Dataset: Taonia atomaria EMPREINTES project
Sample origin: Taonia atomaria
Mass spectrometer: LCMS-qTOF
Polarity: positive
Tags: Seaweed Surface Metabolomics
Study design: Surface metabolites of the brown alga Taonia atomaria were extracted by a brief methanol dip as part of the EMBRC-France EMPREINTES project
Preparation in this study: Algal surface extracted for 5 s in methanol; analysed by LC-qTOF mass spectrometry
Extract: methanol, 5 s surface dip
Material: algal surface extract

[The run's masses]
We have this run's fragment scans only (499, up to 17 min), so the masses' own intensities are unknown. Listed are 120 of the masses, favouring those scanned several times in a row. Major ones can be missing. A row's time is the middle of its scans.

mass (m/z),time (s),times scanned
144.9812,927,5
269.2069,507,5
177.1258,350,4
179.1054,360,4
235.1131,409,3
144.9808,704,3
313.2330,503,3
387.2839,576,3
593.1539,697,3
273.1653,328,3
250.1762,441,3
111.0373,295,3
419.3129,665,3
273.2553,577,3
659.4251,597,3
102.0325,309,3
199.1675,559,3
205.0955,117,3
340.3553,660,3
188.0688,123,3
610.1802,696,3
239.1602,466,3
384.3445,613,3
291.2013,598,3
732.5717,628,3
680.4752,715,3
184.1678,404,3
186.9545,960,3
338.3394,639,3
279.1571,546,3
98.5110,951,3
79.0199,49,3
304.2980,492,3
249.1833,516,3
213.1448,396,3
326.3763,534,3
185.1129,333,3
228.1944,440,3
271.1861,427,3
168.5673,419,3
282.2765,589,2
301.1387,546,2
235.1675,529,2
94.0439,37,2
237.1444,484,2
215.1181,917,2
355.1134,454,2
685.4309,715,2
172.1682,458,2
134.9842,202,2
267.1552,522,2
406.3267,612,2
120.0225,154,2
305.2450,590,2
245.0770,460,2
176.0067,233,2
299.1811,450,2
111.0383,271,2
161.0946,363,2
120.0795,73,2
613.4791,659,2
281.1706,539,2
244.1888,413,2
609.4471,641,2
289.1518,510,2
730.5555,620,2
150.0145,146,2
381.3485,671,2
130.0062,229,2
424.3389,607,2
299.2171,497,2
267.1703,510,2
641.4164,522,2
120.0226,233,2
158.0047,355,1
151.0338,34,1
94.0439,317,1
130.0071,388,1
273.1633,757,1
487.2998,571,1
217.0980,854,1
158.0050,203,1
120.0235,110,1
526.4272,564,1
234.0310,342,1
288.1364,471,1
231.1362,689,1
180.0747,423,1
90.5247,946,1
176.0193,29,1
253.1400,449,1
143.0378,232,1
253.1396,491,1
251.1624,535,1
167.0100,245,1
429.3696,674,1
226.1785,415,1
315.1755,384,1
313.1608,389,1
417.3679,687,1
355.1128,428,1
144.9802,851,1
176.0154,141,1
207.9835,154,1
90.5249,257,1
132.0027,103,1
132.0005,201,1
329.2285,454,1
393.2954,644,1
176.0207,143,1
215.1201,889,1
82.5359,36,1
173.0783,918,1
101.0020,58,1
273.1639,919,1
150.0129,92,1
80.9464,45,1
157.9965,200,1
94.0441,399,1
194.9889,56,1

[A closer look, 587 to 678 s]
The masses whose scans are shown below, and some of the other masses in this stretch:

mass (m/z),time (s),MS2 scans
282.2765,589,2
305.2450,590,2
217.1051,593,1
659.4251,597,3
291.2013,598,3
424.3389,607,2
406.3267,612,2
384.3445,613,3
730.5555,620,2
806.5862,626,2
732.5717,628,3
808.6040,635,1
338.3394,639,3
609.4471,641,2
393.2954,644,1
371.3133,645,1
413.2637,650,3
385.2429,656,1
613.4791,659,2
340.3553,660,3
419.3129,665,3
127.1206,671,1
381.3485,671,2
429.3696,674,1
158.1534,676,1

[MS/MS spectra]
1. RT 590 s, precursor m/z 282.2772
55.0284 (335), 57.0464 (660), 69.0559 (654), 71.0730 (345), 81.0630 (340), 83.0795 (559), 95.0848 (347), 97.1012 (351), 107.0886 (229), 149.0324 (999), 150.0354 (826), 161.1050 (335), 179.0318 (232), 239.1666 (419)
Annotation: Tentative composition C18H36NO+. A better scan would help confirm this. Much of the strong signal is not assigned to this ion.

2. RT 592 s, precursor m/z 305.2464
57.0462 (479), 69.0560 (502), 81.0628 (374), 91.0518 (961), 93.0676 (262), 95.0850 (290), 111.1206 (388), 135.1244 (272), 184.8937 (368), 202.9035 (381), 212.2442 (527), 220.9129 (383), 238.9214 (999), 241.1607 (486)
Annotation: Tentative composition C20H33O2+. Much of the strong signal is not assigned to this ion.

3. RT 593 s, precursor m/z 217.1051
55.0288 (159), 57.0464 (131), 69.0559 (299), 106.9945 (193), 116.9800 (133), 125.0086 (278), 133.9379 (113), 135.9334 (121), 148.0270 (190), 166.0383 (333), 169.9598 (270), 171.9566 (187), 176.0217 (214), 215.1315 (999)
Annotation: Low-mass fragments fit 55.0288 C2H3N2+.

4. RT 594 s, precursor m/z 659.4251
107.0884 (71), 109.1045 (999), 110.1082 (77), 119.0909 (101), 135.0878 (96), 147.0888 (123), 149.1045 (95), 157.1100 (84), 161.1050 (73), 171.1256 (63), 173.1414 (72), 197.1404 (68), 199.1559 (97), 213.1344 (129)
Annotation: Ion formula C42H59O6+; adduct and structure open. A better scan would help confirm this. Much of the strong signal is not assigned to this ion.

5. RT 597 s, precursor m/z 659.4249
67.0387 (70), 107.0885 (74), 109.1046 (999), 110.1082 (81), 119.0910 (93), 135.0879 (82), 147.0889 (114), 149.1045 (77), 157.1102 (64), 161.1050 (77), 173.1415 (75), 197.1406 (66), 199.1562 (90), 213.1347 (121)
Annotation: Ion formula C42H59O6+; adduct and structure open. A better scan would help confirm this. Much of the strong signal is not assigned to this ion.

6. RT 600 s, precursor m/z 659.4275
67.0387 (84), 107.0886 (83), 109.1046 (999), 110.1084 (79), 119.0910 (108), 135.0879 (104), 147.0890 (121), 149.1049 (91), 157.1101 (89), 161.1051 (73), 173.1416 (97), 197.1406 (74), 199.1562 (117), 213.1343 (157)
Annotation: Ion formula C42H59O6+; adduct and structure open. A better scan would help confirm this. Much of the strong signal is not assigned to this ion.

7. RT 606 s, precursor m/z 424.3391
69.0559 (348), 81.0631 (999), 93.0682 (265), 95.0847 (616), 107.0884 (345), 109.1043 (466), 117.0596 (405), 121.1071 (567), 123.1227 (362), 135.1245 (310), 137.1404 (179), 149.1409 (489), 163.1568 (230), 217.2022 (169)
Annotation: C25H46NO4+; most likely C25H42O4 as [M+NH4]+. No structure assigned. Much of the strong signal is not assigned to this ion.

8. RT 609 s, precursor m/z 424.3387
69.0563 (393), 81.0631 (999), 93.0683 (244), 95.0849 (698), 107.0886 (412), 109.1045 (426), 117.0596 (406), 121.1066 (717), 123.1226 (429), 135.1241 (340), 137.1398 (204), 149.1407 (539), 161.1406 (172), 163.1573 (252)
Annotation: Ion formula C25H46NO4+; adduct and structure open. Much of the strong signal is not assigned to this ion.

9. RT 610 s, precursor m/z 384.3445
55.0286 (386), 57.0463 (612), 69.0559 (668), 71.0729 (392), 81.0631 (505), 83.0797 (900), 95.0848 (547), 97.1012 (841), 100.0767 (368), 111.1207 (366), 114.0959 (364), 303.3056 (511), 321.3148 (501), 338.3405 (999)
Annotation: Ion formula C23H46NO3+; adduct and structure open. Much of the strong signal is not assigned to this ion.

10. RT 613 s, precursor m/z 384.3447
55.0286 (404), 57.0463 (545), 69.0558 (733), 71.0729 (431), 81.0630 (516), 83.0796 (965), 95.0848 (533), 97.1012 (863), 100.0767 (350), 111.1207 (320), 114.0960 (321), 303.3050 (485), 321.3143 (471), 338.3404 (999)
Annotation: Ion formula C23H46NO3+; adduct and structure open. Much of the strong signal is not assigned to this ion.

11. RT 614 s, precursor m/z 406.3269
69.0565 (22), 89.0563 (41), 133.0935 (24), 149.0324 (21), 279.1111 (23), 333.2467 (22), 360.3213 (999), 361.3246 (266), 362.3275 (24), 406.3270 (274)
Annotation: Ion formula C23H45NNaO3+; adduct and structure open. Another ion of the same compound would help confirm this. Estimated probability 0.97.
Assigned peaks: 360.3213: C22H43NNaO+ (loss of CH2O2); 406.3270: C23H45NNaO3+ precursor

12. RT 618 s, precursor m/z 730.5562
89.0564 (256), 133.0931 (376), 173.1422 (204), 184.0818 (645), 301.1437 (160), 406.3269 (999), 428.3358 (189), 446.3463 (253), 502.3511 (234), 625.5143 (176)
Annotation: Tentative composition C44H76NO7+.
Assigned peaks: 184.0818: C5H14NO6+; 301.1437: C18H21O4+; 428.3358: C24H46NO5+; 446.3463: C24H48NO6+; 502.3511: C30H48NO5+; 625.5143: C41H69O4+

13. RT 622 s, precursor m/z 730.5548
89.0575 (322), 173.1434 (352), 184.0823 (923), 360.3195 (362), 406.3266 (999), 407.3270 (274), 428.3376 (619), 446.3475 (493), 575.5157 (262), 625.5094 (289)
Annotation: Tentative composition C44H76NO7+.
Assigned peaks: 184.0823: C5H14NO6+; 428.3376: C24H46NO5+; 446.3475: C24H48NO6+; 575.5157: C41H67O+

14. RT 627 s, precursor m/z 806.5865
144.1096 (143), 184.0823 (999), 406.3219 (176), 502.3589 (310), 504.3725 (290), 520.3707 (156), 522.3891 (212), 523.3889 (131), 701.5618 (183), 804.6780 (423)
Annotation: Tentative composition C50H80NO7+.
Assigned peaks: 184.0823: C5H14NO6+; 504.3725: C30H50NO5+

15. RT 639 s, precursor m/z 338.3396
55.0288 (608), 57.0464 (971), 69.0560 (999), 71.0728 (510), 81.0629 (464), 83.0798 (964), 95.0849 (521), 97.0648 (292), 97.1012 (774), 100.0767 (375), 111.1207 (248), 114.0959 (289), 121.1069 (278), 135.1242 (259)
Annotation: Tentative composition C22H44NO+. Much of the strong signal is not assigned to this ion.

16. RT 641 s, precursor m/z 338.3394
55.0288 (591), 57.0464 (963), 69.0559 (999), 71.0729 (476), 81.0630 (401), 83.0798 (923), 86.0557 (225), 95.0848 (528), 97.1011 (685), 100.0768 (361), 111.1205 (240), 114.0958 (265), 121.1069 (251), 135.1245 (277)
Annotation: Tentative composition C22H44NO+. Much of the strong signal is not assigned to this ion.

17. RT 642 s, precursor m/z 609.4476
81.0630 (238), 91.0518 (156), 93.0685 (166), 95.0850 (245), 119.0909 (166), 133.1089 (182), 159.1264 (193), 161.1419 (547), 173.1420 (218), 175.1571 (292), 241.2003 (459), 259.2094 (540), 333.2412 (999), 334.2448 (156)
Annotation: Ion formula C39H61O5+; adduct and structure open. A better scan would help confirm this. Much of the strong signal is not assigned to this ion.

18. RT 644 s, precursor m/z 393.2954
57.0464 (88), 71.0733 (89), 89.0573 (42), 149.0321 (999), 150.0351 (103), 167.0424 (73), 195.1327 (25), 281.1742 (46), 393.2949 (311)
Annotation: Tentative composition C22H42NaO4+. A better scan would help confirm this. Much of the strong signal is not assigned to this ion.

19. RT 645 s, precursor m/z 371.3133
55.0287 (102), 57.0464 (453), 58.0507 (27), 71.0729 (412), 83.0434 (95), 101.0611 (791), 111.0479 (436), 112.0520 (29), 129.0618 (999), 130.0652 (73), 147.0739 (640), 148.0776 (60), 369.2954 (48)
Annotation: Ion formula C22H43O4+; adduct and structure open. A better scan would help confirm this. Much of the strong signal is not assigned to this ion.

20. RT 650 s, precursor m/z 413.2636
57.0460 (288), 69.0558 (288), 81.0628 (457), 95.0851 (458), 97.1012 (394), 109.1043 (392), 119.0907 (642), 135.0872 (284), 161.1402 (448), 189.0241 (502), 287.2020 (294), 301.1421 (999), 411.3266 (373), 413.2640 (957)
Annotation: Tentative composition C24H38NaO4+.

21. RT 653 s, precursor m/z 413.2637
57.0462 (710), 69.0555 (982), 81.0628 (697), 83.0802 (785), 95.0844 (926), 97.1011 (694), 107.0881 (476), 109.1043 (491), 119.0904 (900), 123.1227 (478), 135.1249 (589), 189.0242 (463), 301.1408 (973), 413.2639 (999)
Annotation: Tentative composition C24H38NaO4+. A better scan would help confirm this.

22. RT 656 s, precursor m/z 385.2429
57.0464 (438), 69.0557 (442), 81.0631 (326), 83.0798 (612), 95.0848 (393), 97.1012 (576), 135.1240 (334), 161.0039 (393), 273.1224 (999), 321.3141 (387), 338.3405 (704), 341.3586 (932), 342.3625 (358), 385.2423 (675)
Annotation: Low-mass fragments fit 97.1012 C7H13+.

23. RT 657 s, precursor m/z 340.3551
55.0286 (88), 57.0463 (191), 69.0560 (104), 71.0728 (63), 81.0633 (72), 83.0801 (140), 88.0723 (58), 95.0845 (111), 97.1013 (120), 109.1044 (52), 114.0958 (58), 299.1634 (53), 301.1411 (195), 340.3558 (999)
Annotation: Tentative composition C22H46NO+.

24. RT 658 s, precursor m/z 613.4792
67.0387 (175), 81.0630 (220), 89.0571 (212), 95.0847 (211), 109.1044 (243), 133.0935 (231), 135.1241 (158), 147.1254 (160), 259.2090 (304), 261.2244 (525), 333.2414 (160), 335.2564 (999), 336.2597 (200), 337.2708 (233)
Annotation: C39H65O5+; most likely C39H64O5 as [M+H]+. No structure assigned. Much of the strong signal is not assigned to this ion.

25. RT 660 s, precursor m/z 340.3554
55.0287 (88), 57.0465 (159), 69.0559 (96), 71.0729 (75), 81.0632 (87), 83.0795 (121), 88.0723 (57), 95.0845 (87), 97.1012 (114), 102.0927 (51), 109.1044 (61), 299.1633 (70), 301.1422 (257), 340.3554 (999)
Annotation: Tentative composition C22H46NO+.

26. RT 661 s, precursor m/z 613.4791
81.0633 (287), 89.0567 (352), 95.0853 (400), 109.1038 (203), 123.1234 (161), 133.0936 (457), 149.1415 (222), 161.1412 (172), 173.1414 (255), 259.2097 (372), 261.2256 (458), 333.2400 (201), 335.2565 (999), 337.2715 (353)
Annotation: Ion formula C39H65O5+; adduct and structure open. A better scan would help confirm this. Much of the strong signal is not assigned to this ion.

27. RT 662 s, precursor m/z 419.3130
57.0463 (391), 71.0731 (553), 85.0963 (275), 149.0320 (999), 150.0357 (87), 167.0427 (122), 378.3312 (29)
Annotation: Ion formula C26H43O4+; adduct and structure open. A better scan would help confirm this. Much of the strong signal is not assigned to this ion.

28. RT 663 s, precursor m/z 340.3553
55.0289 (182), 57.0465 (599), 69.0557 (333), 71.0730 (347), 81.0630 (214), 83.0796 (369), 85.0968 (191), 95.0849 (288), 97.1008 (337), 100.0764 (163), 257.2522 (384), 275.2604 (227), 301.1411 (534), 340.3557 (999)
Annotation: Tentative composition C22H46NO+. Much of the strong signal is not assigned to this ion.

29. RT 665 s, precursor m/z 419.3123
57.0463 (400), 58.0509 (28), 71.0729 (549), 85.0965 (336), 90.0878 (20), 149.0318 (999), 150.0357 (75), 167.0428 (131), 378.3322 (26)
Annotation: Ion formula C26H43O4+; adduct and structure open. A better scan would help confirm this. Much of the strong signal is not assigned to this ion.

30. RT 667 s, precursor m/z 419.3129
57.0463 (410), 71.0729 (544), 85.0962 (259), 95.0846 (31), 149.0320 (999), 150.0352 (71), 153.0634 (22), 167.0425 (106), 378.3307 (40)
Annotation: Ion formula C26H43O4+; adduct and structure open. A better scan would help confirm this. Much of the strong signal is not assigned to this ion.

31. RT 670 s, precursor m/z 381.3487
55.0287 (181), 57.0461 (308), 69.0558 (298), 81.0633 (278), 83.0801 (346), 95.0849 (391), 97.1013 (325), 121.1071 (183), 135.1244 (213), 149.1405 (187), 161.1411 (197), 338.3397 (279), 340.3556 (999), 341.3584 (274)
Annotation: Low-mass fragments fit 149.1405 C5H17N4O+, 97.1013 C7H13+, 55.0287 C2H3N2+.

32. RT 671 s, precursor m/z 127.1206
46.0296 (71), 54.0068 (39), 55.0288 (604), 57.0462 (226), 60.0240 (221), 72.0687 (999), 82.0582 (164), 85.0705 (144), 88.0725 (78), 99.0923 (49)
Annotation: C7H15N2+; most likely C7H14N2 as [M+H]+. No structure assigned. Estimated probability 0.74.
Assigned peaks: 55.0288: C2H3N2+ (loss of C5H12); 99.0923: C5H11N2+ (loss of C2H4)

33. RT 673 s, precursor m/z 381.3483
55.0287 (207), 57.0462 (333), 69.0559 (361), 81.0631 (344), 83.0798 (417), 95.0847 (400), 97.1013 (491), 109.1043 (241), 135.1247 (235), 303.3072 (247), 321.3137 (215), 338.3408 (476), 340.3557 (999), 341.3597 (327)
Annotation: Low-mass fragments fit 97.1013 C7H13+, 55.0287 C2H3N2+.

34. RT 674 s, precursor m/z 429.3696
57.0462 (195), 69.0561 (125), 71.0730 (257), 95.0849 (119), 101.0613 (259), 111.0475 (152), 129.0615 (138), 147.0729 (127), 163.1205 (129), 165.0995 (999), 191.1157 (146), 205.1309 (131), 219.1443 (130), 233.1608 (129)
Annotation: Tentative composition C29H49O2+. A better scan would help confirm this. Much of the strong signal is not assigned to this ion.

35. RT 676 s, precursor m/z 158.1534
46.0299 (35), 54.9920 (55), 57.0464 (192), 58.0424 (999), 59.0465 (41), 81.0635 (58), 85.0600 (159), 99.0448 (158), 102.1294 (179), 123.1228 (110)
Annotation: Ranked ion formulas (unconfirmed): C9H20NO+ 0.14.

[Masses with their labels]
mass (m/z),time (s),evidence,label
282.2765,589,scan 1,tentatively C18H36NO+ (the spectrum may be mixed)
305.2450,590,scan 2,tentatively C20H33O2+ (the spectrum may be mixed)
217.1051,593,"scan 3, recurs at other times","unknown (perhaps background, or a peak's tail)"
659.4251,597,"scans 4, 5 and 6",probably C42H59O6+ (the spectrum may be mixed)
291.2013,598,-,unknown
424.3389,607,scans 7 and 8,probably C25H42O4 [M+NH4]+ (the spectrum may be mixed)
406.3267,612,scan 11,probably C23H45NNaO3+
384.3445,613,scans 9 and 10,probably C23H46NO3+ (the spectrum may be mixed)
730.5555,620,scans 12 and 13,tentatively C44H76NO7+
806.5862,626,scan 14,tentatively C50H80NO7+
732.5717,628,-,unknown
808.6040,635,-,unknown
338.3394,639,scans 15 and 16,tentatively C22H44NO+ (the spectrum may be mixed)
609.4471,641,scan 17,probably C39H61O5+ (the spectrum may be mixed)
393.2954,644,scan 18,tentatively C22H42NaO4+ (the spectrum may be mixed)
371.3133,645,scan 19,probably C22H43O4+ (the spectrum may be mixed)
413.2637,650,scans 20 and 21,tentatively C24H38NaO4+
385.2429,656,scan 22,unknown
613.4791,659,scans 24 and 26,probably C39H64O5 [M+H]+ (the spectrum may be mixed)
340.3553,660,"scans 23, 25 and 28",tentatively C22H46NO+
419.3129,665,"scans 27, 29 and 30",probably C26H43O4+ (the spectrum may be mixed)
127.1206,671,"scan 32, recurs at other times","probably C7H14N2 [M+H]+ (perhaps background, or a peak's tail)"
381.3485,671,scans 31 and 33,unknown
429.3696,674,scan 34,tentatively C29H49O2+ (the spectrum may be mixed)
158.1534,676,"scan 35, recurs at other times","unknown (perhaps background, or a peak's tail)"